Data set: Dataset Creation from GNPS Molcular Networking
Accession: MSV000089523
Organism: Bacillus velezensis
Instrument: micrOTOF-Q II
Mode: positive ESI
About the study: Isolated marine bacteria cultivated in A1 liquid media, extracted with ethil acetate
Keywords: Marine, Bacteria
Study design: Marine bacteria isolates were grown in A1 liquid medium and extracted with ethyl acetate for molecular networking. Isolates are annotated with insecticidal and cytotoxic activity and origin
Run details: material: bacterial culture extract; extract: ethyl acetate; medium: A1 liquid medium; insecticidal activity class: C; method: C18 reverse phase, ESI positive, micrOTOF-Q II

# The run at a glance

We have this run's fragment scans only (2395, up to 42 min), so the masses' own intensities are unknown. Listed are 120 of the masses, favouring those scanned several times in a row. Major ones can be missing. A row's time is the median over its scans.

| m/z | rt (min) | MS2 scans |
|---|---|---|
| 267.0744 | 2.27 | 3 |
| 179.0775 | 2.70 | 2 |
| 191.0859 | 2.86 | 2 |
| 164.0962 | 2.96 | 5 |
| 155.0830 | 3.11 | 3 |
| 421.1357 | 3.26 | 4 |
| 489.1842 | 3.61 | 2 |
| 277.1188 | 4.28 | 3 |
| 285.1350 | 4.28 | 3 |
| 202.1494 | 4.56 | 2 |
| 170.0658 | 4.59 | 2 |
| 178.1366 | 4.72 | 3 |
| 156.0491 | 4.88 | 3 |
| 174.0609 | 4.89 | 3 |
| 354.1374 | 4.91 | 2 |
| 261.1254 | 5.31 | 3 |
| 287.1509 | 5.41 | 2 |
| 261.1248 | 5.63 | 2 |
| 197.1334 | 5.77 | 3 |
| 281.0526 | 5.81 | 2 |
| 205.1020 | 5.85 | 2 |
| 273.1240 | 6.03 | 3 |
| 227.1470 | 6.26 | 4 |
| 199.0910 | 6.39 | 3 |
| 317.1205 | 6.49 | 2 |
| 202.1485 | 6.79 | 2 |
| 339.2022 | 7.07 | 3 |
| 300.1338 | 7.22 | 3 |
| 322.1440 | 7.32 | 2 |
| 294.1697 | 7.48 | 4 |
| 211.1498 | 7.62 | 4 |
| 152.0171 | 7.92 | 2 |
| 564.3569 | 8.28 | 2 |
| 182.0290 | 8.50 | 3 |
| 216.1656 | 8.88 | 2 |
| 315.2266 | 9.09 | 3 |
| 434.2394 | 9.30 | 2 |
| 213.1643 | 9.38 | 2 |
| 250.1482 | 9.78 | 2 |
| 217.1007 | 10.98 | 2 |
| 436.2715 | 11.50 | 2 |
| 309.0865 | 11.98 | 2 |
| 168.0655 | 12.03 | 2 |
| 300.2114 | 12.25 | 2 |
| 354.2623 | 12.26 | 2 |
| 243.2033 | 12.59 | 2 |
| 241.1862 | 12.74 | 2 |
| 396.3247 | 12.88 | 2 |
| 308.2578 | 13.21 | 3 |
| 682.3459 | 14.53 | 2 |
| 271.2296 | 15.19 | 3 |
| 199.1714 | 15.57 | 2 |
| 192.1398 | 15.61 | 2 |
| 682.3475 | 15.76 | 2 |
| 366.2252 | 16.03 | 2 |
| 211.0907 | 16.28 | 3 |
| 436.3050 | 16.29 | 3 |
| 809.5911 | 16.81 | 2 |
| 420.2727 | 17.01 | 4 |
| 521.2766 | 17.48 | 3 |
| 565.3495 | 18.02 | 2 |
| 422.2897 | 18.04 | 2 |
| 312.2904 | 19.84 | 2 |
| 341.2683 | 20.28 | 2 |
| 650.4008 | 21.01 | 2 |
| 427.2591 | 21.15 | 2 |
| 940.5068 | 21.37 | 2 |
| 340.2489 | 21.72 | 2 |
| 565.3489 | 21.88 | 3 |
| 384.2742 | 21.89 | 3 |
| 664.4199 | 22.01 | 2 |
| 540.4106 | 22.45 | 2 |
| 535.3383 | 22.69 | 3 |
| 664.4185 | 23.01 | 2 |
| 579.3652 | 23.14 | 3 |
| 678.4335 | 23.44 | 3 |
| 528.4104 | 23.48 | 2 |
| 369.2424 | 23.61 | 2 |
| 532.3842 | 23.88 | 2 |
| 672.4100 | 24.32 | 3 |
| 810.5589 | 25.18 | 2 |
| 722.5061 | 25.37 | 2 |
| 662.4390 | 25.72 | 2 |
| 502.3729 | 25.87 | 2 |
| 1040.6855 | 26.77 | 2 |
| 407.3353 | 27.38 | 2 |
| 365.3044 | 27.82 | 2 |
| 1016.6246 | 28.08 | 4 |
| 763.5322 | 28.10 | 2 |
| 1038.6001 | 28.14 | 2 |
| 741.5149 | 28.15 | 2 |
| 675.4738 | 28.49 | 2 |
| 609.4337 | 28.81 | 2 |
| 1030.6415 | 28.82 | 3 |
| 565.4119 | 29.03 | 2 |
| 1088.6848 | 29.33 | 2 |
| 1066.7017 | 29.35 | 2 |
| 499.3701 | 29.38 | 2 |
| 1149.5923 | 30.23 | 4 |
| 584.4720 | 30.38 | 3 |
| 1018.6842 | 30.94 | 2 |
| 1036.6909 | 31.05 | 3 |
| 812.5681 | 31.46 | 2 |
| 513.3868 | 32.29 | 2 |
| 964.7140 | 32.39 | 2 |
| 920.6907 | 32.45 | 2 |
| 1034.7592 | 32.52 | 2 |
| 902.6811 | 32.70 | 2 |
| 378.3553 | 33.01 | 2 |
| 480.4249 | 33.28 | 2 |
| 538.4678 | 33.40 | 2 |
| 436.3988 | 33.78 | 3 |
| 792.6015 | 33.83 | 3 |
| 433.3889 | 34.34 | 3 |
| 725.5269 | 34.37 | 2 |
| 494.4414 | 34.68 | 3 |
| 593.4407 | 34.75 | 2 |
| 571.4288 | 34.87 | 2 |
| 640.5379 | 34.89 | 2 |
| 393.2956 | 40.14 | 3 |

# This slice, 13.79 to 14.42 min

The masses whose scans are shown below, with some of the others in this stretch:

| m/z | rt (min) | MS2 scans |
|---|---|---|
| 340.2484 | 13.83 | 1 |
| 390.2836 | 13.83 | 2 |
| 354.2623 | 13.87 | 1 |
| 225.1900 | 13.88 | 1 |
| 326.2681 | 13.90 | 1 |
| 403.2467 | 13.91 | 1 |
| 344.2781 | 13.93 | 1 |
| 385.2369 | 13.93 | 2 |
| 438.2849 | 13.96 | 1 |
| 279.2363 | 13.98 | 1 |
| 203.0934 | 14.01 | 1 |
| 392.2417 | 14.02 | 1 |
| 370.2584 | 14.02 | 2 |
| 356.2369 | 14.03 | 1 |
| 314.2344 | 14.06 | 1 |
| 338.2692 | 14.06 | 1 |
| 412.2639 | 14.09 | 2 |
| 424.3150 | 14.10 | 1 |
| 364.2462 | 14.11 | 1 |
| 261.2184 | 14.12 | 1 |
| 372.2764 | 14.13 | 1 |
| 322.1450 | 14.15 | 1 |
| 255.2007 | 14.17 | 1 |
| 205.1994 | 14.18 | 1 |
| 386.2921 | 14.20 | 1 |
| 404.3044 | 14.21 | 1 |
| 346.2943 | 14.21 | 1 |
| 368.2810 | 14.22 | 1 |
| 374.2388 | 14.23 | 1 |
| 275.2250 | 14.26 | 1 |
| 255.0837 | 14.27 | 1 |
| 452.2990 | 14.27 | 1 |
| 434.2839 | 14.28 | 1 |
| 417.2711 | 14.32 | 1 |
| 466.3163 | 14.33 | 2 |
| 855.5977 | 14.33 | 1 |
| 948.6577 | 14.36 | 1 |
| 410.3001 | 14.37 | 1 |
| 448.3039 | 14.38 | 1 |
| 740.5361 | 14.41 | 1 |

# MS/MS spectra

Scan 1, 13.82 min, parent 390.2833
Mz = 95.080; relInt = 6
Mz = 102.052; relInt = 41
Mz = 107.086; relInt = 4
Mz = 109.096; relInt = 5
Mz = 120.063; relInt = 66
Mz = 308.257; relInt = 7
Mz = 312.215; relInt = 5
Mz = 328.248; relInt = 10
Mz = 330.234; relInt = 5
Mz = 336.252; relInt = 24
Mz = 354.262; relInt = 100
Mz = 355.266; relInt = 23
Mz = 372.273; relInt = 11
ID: Likely formula C20H39NO6 ([M+H]+, ion C20H40NO6+).
Ranked candidates for C20H39NO6 [M+H]+: 0.06 CC(O)C(NC(=O)CCCCCCCC(O)CCCCCCCO)C(=O)O (in silico) | 0.04 CC(O)C(NC(=O)CCCCCCCCC(O)CCCCCCO)C(=O)O (in silico) | 0.04 CCCCCCC(O)C(O)CCCCCCCC(=O)NC(C(=O)O)C(C)O (in silico) | 0.86 something else
Annotated peaks: 107.086 = C8H11+ | 120.063 = C4H10NO3+ | 308.257 = C19H34NO2+ | 312.215 = C17H30NO4+ | 328.248 = C18H34NO4+ | 336.252 = C20H34NO3+ | 354.262 = C20H36NO4+ | 372.273 = C20H38NO5+

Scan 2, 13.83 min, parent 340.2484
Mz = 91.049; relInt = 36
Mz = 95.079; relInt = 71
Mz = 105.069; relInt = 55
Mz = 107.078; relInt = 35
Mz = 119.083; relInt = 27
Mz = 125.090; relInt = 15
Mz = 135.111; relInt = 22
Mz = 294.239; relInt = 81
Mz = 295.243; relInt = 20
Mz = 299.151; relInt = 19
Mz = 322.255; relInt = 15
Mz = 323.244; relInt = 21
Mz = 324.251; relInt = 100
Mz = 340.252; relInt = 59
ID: Neutral losses: CH2O2 to 294.239.

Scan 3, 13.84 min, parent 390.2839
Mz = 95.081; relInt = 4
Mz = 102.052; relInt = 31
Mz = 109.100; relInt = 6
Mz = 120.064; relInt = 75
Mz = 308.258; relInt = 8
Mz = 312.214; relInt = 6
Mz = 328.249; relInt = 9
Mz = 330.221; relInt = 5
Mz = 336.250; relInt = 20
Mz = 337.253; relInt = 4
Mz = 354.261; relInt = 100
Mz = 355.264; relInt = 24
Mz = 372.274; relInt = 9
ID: Likely formula C20H39NO6 ([M+H]+, ion C20H40NO6+).
Ranked candidates for C20H39NO6 [M+H]+: 0.06 CC(O)C(NC(=O)CCCCCCCC(O)CCCCCCCO)C(=O)O (in silico) | 0.04 CC(O)C(NC(=O)CCCCCCCCC(O)CCCCCCO)C(=O)O (in silico) | 0.04 CCCCCCC(O)C(O)CCCCCCCC(=O)NC(C(=O)O)C(C)O (in silico) | 0.86 something else
Annotated peaks: 109.100 = C8H13+ | 120.064 = C4H10NO3+ | 308.258 = C19H34NO2+ | 312.214 = C17H30NO4+ | 328.249 = C18H34NO4+ | 336.250 = C20H34NO3+ | 354.261 = C20H36NO4+ | 372.274 = C20H38NO5+

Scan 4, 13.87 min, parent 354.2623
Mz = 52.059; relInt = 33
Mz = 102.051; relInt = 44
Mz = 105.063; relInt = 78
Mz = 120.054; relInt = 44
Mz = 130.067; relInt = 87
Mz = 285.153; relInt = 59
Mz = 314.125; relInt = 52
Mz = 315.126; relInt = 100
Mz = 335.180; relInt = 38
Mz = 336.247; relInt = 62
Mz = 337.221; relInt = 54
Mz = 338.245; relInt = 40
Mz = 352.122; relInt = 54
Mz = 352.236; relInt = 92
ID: Neutral losses: H2O to 336.247.

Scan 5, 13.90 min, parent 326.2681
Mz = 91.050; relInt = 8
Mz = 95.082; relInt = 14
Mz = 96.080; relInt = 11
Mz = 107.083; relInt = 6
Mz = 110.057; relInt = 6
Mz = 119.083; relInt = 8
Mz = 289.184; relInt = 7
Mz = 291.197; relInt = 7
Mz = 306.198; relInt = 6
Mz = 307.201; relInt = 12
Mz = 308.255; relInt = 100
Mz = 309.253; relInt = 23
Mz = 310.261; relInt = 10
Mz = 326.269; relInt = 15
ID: Best ion formula, uncertain: C19H36NO3+.
Annotated peaks: 96.080 = C6H10N+ | 119.083 = C9H11+ | 308.255 = C19H34NO2+ | 326.269 = C19H36NO3+ precursor

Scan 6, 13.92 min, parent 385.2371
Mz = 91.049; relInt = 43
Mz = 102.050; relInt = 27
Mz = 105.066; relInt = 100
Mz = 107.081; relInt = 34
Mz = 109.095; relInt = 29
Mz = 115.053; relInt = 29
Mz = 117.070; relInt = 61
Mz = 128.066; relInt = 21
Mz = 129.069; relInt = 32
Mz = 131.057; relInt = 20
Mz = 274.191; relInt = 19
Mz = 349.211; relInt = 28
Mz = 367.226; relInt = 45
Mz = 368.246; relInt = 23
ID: Neutral losses: H2O to 367.226.

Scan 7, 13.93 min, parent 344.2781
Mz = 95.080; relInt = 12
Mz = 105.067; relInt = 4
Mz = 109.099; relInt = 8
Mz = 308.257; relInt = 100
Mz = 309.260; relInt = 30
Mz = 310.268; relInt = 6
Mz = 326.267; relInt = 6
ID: Best ion formula, uncertain: C19H38NO4+.
Annotated peaks: 109.099 = C8H13+ | 308.257 = C19H34NO2+ | 326.267 = C19H36NO3+

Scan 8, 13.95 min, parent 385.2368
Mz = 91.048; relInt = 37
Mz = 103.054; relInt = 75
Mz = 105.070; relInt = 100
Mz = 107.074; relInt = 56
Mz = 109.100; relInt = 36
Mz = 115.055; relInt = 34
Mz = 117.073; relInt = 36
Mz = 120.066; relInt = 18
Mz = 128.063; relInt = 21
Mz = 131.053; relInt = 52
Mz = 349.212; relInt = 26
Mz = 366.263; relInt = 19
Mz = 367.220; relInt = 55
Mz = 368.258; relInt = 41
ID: Best ion formula, uncertain: C24H33O4+.

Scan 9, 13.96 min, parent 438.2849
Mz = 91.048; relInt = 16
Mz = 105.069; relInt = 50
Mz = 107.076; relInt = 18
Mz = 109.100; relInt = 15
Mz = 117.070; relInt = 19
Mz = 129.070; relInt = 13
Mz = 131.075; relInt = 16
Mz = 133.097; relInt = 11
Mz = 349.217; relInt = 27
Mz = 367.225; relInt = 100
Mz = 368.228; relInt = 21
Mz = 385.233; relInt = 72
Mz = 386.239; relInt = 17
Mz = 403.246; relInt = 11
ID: Best ion formula, uncertain: C24H40NO6+.
Annotated peaks: 105.069 = C8H9+ | 109.100 = C8H13+ | 117.070 = C9H9+ | 129.070 = C10H9+ | 349.217 = C24H29O2+ | 367.225 = C24H31O3+ | 385.233 = C24H33O4+ | 403.246 = C24H35O5+

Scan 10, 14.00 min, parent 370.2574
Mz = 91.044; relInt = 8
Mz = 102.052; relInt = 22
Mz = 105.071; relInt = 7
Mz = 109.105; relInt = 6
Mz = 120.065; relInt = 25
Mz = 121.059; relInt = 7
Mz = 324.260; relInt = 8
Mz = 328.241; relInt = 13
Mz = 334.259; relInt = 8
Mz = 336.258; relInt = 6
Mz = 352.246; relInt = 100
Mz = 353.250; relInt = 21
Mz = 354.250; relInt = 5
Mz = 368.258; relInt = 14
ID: Best ion formula, uncertain: C20H36NO5+. A better scan would help confirm this.
Annotated peaks: 105.071 = C8H9+ | 120.065 = C4H10NO3+ | 352.246 = C20H34NO4+

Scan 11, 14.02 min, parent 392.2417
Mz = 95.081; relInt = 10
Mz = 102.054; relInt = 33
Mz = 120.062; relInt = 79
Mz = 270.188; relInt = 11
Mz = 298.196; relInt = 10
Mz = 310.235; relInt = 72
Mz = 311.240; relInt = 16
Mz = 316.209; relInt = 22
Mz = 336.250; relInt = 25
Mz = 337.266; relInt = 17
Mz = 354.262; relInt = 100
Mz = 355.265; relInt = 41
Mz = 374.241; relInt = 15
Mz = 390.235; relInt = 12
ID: Best ion formula, uncertain: C20H35NNaO5+. This ion alone may not settle the call.

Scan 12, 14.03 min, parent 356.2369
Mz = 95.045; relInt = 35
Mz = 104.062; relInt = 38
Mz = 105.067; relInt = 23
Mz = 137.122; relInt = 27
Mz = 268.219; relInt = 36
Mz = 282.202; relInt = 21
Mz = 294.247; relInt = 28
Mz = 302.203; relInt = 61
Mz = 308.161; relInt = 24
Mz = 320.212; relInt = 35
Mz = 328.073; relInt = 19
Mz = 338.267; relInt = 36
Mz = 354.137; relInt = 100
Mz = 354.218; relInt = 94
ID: Neutral losses: 2 H2O to 320.212, 3 H2O to 302.203.

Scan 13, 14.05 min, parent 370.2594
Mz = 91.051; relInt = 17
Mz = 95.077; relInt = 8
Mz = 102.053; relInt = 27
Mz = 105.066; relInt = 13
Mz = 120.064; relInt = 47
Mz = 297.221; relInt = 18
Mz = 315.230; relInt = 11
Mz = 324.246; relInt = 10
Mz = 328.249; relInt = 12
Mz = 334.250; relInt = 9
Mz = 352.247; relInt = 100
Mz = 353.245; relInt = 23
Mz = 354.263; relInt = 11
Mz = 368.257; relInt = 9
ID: Best ion formula, uncertain: C20H36NO5+.
Annotated peaks: 102.053 = C4H8NO2+ | 120.064 = C4H10NO3+ | 328.249 = C18H34NO4+ | 352.247 = C20H34NO4+

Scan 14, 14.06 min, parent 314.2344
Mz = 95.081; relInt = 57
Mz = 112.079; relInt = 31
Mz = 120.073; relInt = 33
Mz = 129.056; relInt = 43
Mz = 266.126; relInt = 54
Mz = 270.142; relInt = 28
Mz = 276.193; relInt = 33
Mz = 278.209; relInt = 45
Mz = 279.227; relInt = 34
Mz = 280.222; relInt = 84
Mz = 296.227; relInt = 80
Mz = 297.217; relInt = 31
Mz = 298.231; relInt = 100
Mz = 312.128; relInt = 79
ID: Neutral losses: 2 H2O to 278.209.

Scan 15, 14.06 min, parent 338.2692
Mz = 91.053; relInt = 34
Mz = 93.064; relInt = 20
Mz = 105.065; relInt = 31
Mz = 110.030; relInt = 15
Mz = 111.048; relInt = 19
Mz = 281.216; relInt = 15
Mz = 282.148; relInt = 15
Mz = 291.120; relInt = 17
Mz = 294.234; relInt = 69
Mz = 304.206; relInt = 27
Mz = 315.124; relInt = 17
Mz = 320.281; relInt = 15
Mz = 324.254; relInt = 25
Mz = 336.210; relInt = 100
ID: Best ion formula, uncertain: C20H36NO3+. Much of the strong signal is not assigned to this ion.

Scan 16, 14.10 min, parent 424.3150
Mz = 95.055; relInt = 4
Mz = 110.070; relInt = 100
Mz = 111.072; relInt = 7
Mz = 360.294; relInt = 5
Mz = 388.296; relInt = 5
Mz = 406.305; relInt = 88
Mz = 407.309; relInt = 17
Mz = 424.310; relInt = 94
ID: Best ion formula, uncertain: C23H42N3O4+.
Ranked candidates for C23H41N3O4 [M+H]+: 0.12 CCCCCCCCCCCCCCC(O)CC(=O)NC(Cc1cnc[nH]1)C(=O)O (in silico) | 0.88 something else
Annotated peaks: 110.070 = C5H8N3+ | 388.296 = C23H38N3O2+ | 406.305 = C23H40N3O3+ | 424.310 = C23H42N3O4+ precursor

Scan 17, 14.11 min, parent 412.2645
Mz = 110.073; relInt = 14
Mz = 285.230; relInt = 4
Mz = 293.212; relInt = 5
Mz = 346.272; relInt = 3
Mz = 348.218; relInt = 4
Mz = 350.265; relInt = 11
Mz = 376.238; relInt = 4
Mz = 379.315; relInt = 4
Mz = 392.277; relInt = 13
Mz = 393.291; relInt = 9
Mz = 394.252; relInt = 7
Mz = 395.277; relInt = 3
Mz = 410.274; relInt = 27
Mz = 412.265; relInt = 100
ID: Neutral losses: H2O to 394.252, 2 H2O to 376.238.

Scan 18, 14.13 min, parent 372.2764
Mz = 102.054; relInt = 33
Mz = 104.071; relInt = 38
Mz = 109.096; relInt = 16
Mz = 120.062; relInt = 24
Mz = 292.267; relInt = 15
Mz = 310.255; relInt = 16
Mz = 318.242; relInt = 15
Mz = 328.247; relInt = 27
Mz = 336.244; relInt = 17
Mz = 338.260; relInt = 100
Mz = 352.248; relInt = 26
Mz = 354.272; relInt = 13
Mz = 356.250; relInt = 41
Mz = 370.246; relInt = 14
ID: Neutral losses: 3 H2O to 318.242. Fragments with one fitting formula: 104.071 C4H10NO2+, 102.054 C4H8NO2+.

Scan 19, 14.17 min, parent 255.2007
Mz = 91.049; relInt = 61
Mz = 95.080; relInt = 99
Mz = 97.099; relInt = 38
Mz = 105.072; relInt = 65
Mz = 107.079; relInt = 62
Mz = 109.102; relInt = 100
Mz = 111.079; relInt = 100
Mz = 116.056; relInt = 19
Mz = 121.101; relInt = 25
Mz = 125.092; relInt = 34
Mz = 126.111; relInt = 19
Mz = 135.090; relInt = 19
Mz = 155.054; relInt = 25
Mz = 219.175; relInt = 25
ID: Fragments with one fitting formula: 107.079 C3H11N2O2+.

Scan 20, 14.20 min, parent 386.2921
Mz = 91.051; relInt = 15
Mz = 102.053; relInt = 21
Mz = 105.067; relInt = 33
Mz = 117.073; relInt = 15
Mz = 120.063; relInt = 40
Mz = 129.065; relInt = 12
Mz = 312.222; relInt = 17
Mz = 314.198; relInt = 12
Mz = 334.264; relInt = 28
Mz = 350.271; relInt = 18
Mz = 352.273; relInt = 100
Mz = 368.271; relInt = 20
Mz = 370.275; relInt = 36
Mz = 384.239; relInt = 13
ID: Neutral losses: 2 H2O to 350.271.

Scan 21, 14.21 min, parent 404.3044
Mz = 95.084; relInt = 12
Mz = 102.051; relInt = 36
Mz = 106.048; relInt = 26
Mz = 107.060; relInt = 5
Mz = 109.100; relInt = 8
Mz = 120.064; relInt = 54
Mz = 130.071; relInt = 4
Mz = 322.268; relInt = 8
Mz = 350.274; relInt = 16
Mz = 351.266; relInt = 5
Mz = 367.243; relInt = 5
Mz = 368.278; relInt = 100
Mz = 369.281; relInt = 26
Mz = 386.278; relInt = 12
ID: Neutral losses: 2 H2O to 368.278. Fragments with one fitting formula: 120.064 C4H10NO3+, 106.048 C3H8NO3+.

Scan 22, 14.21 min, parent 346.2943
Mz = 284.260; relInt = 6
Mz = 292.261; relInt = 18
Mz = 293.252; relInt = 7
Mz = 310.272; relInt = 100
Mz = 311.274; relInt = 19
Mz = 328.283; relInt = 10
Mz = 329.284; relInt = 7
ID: Likely formula C19H39NO4 ([M+H]+, ion C19H40NO4+).
Annotated peaks: 284.260 = C17H34NO2+ | 292.261 = C19H34NO+ | 310.272 = C19H36NO2+ | 328.283 = C19H38NO3+

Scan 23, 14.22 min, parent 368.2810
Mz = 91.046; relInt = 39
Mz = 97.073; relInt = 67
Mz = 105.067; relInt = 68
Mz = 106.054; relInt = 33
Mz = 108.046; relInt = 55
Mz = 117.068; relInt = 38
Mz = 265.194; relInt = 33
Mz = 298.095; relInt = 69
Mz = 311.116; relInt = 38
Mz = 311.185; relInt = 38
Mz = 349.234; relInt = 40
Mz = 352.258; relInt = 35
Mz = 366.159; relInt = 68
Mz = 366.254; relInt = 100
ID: Composition C19H39NNaO4+; not identified further. This ion alone may not settle the call.

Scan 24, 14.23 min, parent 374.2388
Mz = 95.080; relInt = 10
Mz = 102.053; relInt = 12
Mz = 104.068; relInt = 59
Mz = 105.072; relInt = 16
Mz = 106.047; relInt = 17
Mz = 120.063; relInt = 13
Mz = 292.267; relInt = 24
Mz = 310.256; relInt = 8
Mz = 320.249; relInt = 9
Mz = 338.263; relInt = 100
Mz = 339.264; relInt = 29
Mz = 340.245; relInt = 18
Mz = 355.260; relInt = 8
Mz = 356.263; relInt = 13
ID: Neutral losses: HCl to 338.263. Fragments with one fitting formula: 104.068 C4H10NO2+, 102.053 C4H8NO2+.

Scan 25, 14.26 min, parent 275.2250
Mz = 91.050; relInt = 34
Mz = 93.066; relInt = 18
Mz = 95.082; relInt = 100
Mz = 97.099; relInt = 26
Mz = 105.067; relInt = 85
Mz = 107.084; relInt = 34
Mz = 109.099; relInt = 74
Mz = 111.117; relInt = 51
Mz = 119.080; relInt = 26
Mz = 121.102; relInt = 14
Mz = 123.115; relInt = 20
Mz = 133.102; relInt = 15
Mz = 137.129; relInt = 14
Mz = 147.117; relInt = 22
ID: Fragments with one fitting formula: 111.117 C8H15+, 97.099 C7H13+.

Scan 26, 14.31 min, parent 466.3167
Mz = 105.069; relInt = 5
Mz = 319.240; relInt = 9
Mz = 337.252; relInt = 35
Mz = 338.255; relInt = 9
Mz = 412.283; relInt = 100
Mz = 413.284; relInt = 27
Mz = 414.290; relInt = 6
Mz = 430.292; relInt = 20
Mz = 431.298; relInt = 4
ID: [M+H]+ of C26H43NO6; best candidate, uncertain: glycocholic acid, CC(CCC(=O)NCC(=O)O)C1CCC2C3C(O)CC4CC(O)CCC4(C)C3CC(O)C12C. Likely class: Steroids and steroid derivatives.
Ranked candidates for C26H43NO6 [M+H]+: 0.58 glycocholic acid, CC(CCC(=O)NCC(=O)O)C1CCC2C3C(O)CC4CC(O)CCC4(C)C3CC(O)C12C | 0.12 CC(CCC(=O)NCC(=O)O)C1CCC2C3(O)CCC4CC(O)CCC4(C)C3CC(O)C12C | 0.30 something else
Annotated peaks: 105.069 = C8H9+ | 319.240 = C24H31+ | 337.252 = C24H33O+ | 412.283 = C26H38NO3+ | 430.292 = C26H40NO4+

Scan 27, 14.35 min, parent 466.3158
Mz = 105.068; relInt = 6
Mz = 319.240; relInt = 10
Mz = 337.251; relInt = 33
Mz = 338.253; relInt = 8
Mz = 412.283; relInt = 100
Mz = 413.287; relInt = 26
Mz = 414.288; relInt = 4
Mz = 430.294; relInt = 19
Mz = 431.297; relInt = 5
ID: [M+H]+ of C26H43NO6; best candidate, uncertain: glycocholic acid, CC(CCC(=O)NCC(=O)O)C1CCC2C3C(O)CC4CC(O)CCC4(C)C3CC(O)C12C. Likely class: Steroids and steroid derivatives.
Ranked candidates for C26H43NO6 [M+H]+: 0.58 glycocholic acid, CC(CCC(=O)NCC(=O)O)C1CCC2C3C(O)CC4CC(O)CCC4(C)C3CC(O)C12C | 0.12 CC(CCC(=O)NCC(=O)O)C1CCC2C3(O)CCC4CC(O)CCC4(C)C3CC(O)C12C | 0.30 something else
Annotated peaks: 105.068 = C8H9+ | 319.240 = C24H31+ | 337.251 = C24H33O+ | 412.283 = C26H38NO3+ | 430.294 = C26H40NO4+

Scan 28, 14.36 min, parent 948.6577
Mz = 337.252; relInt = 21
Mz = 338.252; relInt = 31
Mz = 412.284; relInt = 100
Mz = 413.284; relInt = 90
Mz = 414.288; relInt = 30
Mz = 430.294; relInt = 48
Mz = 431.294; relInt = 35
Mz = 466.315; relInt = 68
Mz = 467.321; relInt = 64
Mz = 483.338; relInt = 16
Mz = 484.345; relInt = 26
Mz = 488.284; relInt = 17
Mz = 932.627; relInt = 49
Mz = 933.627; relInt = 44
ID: Elutes with scan 26, and together they fit one molecule, C26H43NO6, as [M+H]+ there and [2M+NH4]+ here. Likely glycocholic acid, CC(CCC(=O)NCC(=O)O)C1CCC2C3C(O)CC4CC(O)CCC4(C)C3CC(O)C12C or a close isomer (C26H43NO6, [2M+NH4]+). This ion alone may not settle the call.
Annotated peaks: 337.252 = C24H33O+ | 338.252 = C16H36NO6+

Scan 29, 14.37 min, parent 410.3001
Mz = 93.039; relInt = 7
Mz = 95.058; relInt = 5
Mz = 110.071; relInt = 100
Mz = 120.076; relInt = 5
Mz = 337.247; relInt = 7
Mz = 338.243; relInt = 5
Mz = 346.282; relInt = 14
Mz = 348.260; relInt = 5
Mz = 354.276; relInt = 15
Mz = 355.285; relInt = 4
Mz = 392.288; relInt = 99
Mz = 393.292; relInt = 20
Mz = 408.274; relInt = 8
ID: Best ion formula, uncertain: C22H40N3O4+.
Ranked candidates for C22H39N3O4 [M+H]+: 0.13 3-hydroxyhexadecanoyl histidine, CCCCCCCCCCCCCC(O)CC(=O)NC(Cc1cnc[nH]1)C(=O)O (in silico) | 0.87 something else
Annotated peaks: 95.058 = C5H7N2+ | 110.071 = C5H8N3+ | 120.076 = C3H10N3O2+ | 337.247 = C19H33N2O3+ | 338.243 = C18H32N3O3+ | 346.282 = C21H36N3O+ | 348.260 = C20H34N3O2+ | 354.276 = C19H36N3O3+ | 355.285 = C21H39O4+ | 392.288 = C22H38N3O3+

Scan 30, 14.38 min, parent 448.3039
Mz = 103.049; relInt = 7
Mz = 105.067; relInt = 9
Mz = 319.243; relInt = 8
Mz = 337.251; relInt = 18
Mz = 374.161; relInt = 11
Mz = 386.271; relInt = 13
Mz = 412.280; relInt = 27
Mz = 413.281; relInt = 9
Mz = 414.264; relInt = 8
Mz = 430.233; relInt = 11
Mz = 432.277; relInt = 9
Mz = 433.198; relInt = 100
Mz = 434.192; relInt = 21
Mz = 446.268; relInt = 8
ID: Elutes with scan 26, and the two masses fit one molecule, C26H43NO6, as [M+H]+ there and [M+H-H2O]+ here. So this ion is probably C26H42NO5+.

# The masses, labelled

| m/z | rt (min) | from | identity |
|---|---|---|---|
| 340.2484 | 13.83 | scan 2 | no label |
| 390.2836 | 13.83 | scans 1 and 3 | probably C20H39NO6 [M+H]+ |
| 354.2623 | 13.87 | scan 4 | no label |
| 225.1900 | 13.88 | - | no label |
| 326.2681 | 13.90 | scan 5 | tentatively C19H36NO3+ |
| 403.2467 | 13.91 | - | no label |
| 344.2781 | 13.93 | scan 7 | tentatively C19H38NO4+ |
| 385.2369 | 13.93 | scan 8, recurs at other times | tentatively C24H33O4+ (perhaps background, or a peak's tail) |
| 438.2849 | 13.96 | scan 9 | tentatively C24H40NO6+ |
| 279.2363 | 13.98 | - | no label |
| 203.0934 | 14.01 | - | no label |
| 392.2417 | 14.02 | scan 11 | tentatively C20H35NNaO5+ |
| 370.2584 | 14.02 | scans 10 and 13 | tentatively C20H36NO5+ |
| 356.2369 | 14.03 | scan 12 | no label |
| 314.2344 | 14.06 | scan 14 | no label |
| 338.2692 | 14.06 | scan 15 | tentatively C20H36NO3+ (the spectrum may be mixed) |
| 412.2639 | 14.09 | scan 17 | no label |
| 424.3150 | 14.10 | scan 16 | tentatively C23H42N3O4+ |
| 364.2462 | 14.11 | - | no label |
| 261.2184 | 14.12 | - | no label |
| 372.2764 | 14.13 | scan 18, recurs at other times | no label (perhaps background, or a peak's tail) |
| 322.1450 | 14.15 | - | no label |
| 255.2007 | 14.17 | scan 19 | no label |
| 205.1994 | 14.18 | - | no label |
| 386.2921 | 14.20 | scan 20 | no label |
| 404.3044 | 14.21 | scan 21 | no label |
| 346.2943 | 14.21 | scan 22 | probably C19H39NO4 [M+H]+ |
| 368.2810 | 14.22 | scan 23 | probably C19H39NNaO4+ |
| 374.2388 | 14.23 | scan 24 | no label |
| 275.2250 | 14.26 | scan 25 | no label |
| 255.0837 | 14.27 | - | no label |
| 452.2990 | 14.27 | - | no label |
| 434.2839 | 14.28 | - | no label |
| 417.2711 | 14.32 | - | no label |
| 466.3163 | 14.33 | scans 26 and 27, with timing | probably [M+H]+ of the molecule that gives 948.6577 (likely glycocholic acid or an isomer) |
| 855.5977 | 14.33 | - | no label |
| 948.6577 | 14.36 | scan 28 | likely glycocholic acid or an isomer, C26H43NO6 [2M+NH4]+ |
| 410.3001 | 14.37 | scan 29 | tentatively C22H40N3O4+ |
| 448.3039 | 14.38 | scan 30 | probably C26H42NO5+ |
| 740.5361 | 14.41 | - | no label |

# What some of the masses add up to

- At 14.36 min, 2 masses probably come from one molecule, likely glycocholic acid or an isomer (C26H43NO6): 948.6577 [2M+NH4]+ and 466.3163 [M+H]+.